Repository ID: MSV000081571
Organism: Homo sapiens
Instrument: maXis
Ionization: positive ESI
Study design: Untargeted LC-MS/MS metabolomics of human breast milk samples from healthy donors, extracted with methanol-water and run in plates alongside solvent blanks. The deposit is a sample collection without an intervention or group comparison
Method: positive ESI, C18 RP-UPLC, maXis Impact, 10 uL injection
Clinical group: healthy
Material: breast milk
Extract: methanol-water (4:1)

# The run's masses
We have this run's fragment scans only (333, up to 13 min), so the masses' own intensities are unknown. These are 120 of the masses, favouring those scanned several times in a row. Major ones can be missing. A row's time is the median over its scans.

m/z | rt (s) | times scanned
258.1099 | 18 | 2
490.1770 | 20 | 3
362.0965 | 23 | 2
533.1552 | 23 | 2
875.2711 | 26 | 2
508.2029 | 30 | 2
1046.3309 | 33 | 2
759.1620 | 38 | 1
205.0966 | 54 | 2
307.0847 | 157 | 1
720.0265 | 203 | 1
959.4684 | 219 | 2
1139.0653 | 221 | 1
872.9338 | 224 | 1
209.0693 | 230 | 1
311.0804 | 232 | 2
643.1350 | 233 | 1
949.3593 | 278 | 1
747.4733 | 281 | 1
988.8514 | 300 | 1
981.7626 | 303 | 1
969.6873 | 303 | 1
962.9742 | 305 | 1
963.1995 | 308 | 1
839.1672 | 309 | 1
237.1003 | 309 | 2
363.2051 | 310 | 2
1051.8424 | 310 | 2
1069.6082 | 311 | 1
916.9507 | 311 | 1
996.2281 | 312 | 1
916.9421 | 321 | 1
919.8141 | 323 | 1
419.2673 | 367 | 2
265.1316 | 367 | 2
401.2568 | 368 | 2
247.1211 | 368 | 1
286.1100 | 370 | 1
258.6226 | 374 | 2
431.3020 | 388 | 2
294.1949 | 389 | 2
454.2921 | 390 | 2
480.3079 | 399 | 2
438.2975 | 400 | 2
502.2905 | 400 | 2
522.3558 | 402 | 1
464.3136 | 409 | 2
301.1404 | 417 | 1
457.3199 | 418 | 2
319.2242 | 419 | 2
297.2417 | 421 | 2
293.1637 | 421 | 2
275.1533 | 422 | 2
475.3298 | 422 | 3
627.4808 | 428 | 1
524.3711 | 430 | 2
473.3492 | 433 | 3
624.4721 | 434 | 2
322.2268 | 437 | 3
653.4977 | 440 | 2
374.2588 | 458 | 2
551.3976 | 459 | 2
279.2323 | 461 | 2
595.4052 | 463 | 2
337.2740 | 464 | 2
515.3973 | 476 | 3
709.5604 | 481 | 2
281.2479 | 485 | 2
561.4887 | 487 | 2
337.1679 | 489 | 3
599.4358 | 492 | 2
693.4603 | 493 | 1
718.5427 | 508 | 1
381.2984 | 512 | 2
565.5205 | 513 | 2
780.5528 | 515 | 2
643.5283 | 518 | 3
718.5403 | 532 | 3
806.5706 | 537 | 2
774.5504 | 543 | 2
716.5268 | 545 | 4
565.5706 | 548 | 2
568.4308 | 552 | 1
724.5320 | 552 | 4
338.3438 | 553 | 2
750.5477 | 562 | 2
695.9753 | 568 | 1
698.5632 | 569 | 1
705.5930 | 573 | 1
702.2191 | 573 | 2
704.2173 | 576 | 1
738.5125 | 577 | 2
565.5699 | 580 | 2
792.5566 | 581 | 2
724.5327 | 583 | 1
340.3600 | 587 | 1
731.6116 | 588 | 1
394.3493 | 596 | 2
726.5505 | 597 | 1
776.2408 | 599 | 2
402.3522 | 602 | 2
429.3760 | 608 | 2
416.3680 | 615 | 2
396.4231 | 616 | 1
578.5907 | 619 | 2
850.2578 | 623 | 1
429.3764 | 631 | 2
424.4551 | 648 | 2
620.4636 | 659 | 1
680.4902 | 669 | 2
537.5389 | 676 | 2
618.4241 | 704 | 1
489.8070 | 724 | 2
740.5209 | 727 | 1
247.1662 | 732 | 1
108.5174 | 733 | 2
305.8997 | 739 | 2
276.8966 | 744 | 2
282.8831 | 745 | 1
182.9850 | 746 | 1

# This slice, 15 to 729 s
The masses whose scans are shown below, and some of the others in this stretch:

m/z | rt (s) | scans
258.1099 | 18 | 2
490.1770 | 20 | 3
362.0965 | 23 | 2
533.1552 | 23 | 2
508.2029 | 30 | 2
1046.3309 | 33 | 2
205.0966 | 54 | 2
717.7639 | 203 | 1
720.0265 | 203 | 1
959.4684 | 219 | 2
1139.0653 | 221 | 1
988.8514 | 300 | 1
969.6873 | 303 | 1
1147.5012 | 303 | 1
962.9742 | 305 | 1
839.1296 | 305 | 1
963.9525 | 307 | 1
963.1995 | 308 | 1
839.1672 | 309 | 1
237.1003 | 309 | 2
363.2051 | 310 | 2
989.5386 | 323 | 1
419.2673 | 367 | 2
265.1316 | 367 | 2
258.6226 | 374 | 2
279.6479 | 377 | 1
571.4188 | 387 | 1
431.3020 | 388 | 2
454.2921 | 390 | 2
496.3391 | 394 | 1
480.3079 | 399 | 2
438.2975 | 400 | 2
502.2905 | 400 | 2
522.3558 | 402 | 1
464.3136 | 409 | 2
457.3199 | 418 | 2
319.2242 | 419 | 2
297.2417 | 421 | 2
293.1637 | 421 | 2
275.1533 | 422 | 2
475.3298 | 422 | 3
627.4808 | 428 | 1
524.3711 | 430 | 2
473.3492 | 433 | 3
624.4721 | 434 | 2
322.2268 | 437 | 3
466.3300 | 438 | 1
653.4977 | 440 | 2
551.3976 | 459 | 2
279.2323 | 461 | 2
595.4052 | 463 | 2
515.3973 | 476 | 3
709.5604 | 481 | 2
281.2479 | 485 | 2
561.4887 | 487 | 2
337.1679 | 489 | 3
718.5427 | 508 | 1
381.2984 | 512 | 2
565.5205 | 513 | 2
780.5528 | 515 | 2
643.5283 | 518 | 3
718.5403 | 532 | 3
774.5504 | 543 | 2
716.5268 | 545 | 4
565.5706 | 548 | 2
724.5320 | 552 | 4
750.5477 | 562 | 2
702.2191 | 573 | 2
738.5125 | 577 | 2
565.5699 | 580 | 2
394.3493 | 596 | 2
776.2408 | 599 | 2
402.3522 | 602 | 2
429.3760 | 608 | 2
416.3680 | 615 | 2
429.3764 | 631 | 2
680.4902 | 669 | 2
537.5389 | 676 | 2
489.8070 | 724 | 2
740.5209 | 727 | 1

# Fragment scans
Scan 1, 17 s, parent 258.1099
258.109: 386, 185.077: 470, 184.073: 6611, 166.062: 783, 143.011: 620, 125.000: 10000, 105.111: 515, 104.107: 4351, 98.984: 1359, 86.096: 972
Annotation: Neutral formula C8H20NO6P ([M+H]+); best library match Glycero-3-phosphocholine, SMILES C[N+](C)(C)CCOP(=O)([O-])OCC(O)CO.
Annotated peaks: 86.096 C5H12N+ | 98.984 H4O4P+ | 104.107 C5H14NO+ choline | 125.000 C2H6O4P+ | 166.062 C5H13NO3P+ from *P(=O)([O-])OCC[N+](C)(C)C | 184.073 C5H15NO4P+ phosphocholine head group | 258.109 C8H21NO6P+ precursor

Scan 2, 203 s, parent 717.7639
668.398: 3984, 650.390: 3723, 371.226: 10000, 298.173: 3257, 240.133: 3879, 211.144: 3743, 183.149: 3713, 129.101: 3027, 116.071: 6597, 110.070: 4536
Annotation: Fragments with one fitting formula: 116.071 C5H10NO2+, 110.070 C5H8N3+. Commonly read as 110.070 (histidine immonium), though other structures fit.

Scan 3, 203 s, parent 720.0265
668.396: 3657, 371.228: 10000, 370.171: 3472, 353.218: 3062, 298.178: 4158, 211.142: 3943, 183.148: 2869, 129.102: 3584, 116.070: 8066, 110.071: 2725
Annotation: Fragments with one fitting formula: 116.070 C5H10NO2+.

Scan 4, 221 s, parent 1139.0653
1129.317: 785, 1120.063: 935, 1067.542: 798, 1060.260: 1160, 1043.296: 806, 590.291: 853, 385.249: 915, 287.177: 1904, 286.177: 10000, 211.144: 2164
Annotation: Tentative composition C74H140NO6+.
Annotated peaks: 385.249 C28H33O+

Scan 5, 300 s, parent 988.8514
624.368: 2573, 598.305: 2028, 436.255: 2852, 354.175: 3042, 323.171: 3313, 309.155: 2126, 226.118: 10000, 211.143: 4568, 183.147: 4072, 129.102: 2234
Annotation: Unassigned.

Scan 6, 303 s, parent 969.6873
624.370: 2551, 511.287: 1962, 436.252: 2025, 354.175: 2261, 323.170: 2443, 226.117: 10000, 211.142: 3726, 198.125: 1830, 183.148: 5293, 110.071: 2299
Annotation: Fragments with one fitting formula: 110.071 C5H8N3+. Commonly read as 110.071 (histidine immonium), though other structures fit.

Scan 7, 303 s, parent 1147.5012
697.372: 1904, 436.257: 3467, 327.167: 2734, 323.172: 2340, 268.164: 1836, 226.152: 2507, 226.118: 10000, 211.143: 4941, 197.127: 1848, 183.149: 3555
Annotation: Unknown.

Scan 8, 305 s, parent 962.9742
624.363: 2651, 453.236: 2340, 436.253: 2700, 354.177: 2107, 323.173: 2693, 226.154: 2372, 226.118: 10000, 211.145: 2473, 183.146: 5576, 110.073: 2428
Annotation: Unassigned.

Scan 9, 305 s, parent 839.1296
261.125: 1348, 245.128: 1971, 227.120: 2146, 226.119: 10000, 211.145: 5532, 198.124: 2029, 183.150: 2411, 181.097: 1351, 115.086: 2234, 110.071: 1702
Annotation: Fragments with one fitting formula: 115.086 C5H11N2O+, 110.071 C5H8N3+. Commonly read as 110.071 (histidine immonium), though other structures fit.

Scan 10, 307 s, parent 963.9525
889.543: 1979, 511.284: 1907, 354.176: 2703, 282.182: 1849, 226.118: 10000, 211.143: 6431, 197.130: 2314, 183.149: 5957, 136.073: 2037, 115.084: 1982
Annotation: No confident match or formula.

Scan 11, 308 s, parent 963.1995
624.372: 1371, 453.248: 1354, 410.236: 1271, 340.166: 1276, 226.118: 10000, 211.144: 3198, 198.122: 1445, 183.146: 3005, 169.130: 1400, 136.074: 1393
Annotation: Unknown.

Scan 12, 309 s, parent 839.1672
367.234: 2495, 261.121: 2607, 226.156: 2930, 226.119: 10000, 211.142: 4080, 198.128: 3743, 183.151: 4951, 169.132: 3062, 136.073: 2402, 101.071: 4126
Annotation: Fragments with one fitting formula: 101.071 C4H9N2O+.

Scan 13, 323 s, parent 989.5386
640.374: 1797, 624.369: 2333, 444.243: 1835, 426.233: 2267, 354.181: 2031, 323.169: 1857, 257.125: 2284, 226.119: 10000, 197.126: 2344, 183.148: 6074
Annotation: Not annotated.

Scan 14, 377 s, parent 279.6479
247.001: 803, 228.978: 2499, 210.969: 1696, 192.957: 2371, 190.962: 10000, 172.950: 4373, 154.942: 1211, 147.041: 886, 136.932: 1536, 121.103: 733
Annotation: Likely inorganic or metal-containing ion.

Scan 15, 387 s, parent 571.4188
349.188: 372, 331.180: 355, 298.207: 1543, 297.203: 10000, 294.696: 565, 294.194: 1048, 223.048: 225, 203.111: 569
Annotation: Ion formula C30H60NaO8+; adduct and structure open.
Annotated peaks: 297.203 C15H30NaO4+

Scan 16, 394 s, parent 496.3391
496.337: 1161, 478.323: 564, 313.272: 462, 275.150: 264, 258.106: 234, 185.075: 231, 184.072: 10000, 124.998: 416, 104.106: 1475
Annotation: Level 3: LPC 16:0 | C24H50NO7P | [M+H]+.
Annotated peaks: 184.072 C5H15NO4P+ | 313.272 C19H37O3+ | 496.337 C24H51NO7P+ precursor

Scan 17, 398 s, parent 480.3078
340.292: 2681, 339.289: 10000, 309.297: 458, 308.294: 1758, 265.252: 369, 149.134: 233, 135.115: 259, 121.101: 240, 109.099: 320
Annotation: Lipid: LPE 18:1 (C23H46NO7P, [M+H]+).
Annotated peaks: 308.294 C20H38NO+ | 339.289 C21H39O3+

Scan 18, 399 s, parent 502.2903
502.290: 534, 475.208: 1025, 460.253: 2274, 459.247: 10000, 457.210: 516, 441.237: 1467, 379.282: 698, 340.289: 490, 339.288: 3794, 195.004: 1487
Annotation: Elutes with scan 17, and together they fit one molecule, C23H46NO7P, as [M+H]+ there and [M+Na]+ here. Level 3: C23H46NO7P | [M+Na]+ | LPE 18:1 or isomer. Double-bond position and branching are not determined.
Annotated peaks: 195.004 C3H9NaO6P+ | 379.282 C21H40NaO4+ | 441.237 C21H39NaO6P+ (loss of C2H7NO) | 459.247 C21H41NaO7P+ (loss of C2H5N) | 502.290 C23H46NNaO7P+ precursor

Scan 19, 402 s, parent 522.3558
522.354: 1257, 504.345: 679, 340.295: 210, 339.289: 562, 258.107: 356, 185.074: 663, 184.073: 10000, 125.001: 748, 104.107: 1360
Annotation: [M+H]+ of LPC 18:1, C26H52NO7P (rule-based lipid annotation). Double-bond position and branching are not determined.
Annotated peaks: 104.107 C5H14NO+ | 184.073 C5H15NO4P+ | 339.289 C21H39O3+ | 504.345 C26H51NO6P+ (loss of H2O) | 522.354 C26H53NO7P+ precursor

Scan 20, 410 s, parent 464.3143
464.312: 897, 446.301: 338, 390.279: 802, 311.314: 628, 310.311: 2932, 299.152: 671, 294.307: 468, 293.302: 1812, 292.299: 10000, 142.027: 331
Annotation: Likely formula C23H46NO6P ([M+H]+, ion C23H47NO6P+). Likely class: Glycerophospholipids.
Ranked candidates for C23H46NO6P [M+H]+: CCCCCC=CCC=CCCCCCCCCNCCOP(=O)(O)OCC(O)CO (in silico) (14%) | other (86%)
Annotated peaks: 292.299 C20H38N+ | 310.311 C20H40NO+ | 464.312 C23H47NO6P+ precursor

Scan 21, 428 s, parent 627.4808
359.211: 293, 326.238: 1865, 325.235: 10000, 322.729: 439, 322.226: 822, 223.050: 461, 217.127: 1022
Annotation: Ion formula C34H68NaO8+; adduct and structure open. Likely class: Glycerolipids.

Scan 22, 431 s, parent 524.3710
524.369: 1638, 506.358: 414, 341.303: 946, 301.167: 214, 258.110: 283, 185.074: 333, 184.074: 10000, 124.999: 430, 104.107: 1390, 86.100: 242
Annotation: [M+H]+ of LPC 18:0, C26H54NO7P (rule-based lipid annotation).
Annotated peaks: 104.107 C5H14NO+ | 124.999 C2H6O4P+ | 184.074 C5H15NO4P+ | 341.303 C21H41O3+ | 506.358 C26H53NO6P+ (loss of H2O) | 524.369 C26H55NO7P+ precursor

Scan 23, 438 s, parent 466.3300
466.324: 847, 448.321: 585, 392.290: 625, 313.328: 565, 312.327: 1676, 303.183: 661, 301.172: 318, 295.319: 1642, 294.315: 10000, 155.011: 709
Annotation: Likely formula C23H48NO6P ([M+H]+, ion C23H49NO6P+). Likely class: Glycerophospholipids.
Ranked candidates for C23H48NO6P [M+H]+: CCCCCCCCC=CCCCCCCCCNCCOP(=O)(O)OCC(O)CO (in silico) (9%) | other (91%)
Annotated peaks: 155.011 C3H8O5P+ | 294.315 C20H40N+ | 312.327 C20H42NO+ | 392.290 C20H43NO4P+ (loss of C3H6O2) | 466.324 C23H49NO6P+ precursor

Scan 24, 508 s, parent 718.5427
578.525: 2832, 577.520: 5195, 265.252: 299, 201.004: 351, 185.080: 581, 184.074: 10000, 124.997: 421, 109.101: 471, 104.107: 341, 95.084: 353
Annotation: Ion formula C39H77NO8P+; adduct and structure open. Likely class: Glycerophospholipids.
Annotated peaks: 109.101 C8H13+ | 184.074 C5H15NO4P+ | 577.520 C37H69O4+ | 578.525 C33H73NO4P+

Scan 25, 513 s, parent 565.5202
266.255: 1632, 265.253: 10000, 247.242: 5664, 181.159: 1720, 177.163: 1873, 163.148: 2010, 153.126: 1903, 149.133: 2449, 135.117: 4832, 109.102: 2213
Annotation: Ion formula C36H69O4+; adduct and structure open. Likely class: Fatty Acyls.
Annotated peaks: 109.102 C8H13+ | 135.117 C10H15+ | 149.133 C11H17+ | 153.126 C10H17O+ | 163.148 C12H19+ | 177.163 C13H21+ | 181.159 C12H21O+ | 247.242 C18H31+ | 265.253 C18H33O+

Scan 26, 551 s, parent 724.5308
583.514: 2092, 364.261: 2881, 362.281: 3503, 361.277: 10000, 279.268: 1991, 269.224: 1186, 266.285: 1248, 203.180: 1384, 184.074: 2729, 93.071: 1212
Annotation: Ion formula C41H75NO7P+; adduct and structure open.
Annotated peaks: 184.074 C5H15NO4P+ | 266.285 C18H36N+ | 279.268 C19H35O+ | 361.277 C26H35N+•

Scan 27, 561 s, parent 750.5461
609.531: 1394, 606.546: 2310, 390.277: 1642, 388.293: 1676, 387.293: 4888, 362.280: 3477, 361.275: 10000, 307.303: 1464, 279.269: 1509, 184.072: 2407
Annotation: Ion formula C43H77NO7P+; adduct and structure open. Likely class: Glycerophospholipids.
Annotated peaks: 184.072 C5H15NO4P+ | 279.269 C19H35O+ | 387.293 C28H37N+• | 606.546 C38H72NO4+

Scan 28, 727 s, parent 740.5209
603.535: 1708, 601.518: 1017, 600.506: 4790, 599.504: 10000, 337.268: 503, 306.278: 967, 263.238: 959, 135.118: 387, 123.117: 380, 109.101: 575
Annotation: PE 36:4, C41H74NO8P, [M+H]+; phosphatidylethanolamine by its class-specific fragments.
Annotated peaks: 109.101 C8H13+ | 263.238 C18H31O+ | 306.278 C20H36NO+ | 599.504 C39H67O4+ | 601.518 C39H69O4+ | 603.535 C39H71O4+

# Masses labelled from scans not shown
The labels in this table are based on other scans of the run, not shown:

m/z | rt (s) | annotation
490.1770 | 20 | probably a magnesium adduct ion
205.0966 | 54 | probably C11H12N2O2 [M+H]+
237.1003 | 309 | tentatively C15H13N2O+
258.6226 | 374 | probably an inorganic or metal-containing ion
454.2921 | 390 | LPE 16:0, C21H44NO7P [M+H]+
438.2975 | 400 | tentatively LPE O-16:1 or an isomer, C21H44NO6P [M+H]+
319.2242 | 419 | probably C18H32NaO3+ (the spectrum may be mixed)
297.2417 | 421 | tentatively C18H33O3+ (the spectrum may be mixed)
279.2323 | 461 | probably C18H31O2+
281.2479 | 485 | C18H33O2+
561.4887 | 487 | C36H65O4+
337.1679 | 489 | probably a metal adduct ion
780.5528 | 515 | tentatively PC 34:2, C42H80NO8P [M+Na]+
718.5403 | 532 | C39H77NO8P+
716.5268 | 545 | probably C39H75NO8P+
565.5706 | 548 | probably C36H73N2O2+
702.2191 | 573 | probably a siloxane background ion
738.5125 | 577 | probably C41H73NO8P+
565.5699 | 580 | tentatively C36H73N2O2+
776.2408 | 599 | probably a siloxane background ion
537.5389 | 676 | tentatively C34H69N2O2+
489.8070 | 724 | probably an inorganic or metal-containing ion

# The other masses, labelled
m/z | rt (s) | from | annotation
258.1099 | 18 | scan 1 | putatively Glycero-3-phosphocholine, C8H20NO6P [M+H]+
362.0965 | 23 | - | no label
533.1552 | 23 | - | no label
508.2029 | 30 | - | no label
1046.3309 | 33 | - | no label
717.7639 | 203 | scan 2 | no label
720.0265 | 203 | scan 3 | no label
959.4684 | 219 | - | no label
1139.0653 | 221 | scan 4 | tentatively C74H140NO6+
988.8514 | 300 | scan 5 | no label
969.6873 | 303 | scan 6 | no label
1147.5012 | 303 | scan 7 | no label
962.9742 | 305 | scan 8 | no label
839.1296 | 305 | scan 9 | no label
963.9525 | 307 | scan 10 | no label
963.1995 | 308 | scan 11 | no label
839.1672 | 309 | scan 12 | no label
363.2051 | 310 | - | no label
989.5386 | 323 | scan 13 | no label
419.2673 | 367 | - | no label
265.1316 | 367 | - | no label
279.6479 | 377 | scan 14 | probably an inorganic or metal-containing ion
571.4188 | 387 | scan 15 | C30H60NaO8+
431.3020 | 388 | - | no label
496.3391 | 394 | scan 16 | LPC 16:0, C24H50NO7P [M+H]+
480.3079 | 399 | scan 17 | LPE 18:1, C23H46NO7P [M+H]+
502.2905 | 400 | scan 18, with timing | probably [M+Na]+ of the molecule that gives 480.3079 (LPE 18:1)
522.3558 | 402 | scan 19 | LPC 18:1, C26H52NO7P [M+H]+
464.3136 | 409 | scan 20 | probably C23H46NO6P [M+H]+
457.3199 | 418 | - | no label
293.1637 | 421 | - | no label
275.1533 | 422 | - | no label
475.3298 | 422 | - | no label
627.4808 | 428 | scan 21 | C34H68NaO8+
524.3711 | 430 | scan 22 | LPC 18:0, C26H54NO7P [M+H]+
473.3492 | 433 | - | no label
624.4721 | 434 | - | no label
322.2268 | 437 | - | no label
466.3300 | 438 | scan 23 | probably C23H48NO6P [M+H]+
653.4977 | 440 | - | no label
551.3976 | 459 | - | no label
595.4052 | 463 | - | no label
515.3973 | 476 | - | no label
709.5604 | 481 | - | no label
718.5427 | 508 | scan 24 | C39H77NO8P+
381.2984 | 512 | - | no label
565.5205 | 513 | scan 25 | C36H69O4+
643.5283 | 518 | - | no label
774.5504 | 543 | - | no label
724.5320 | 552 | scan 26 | C41H75NO7P+
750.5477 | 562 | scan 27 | C43H77NO7P+
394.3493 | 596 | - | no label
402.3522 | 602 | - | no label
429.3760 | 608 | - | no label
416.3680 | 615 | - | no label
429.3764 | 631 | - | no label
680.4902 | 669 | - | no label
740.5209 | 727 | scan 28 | PE 36:4, C41H74NO8P [M+H]+

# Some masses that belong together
- At 399 s, 2 masses probably come from one molecule, LPE 18:1 (C23H46NO7P): 480.3079 [M+H]+ and 502.2905 [M+Na]+.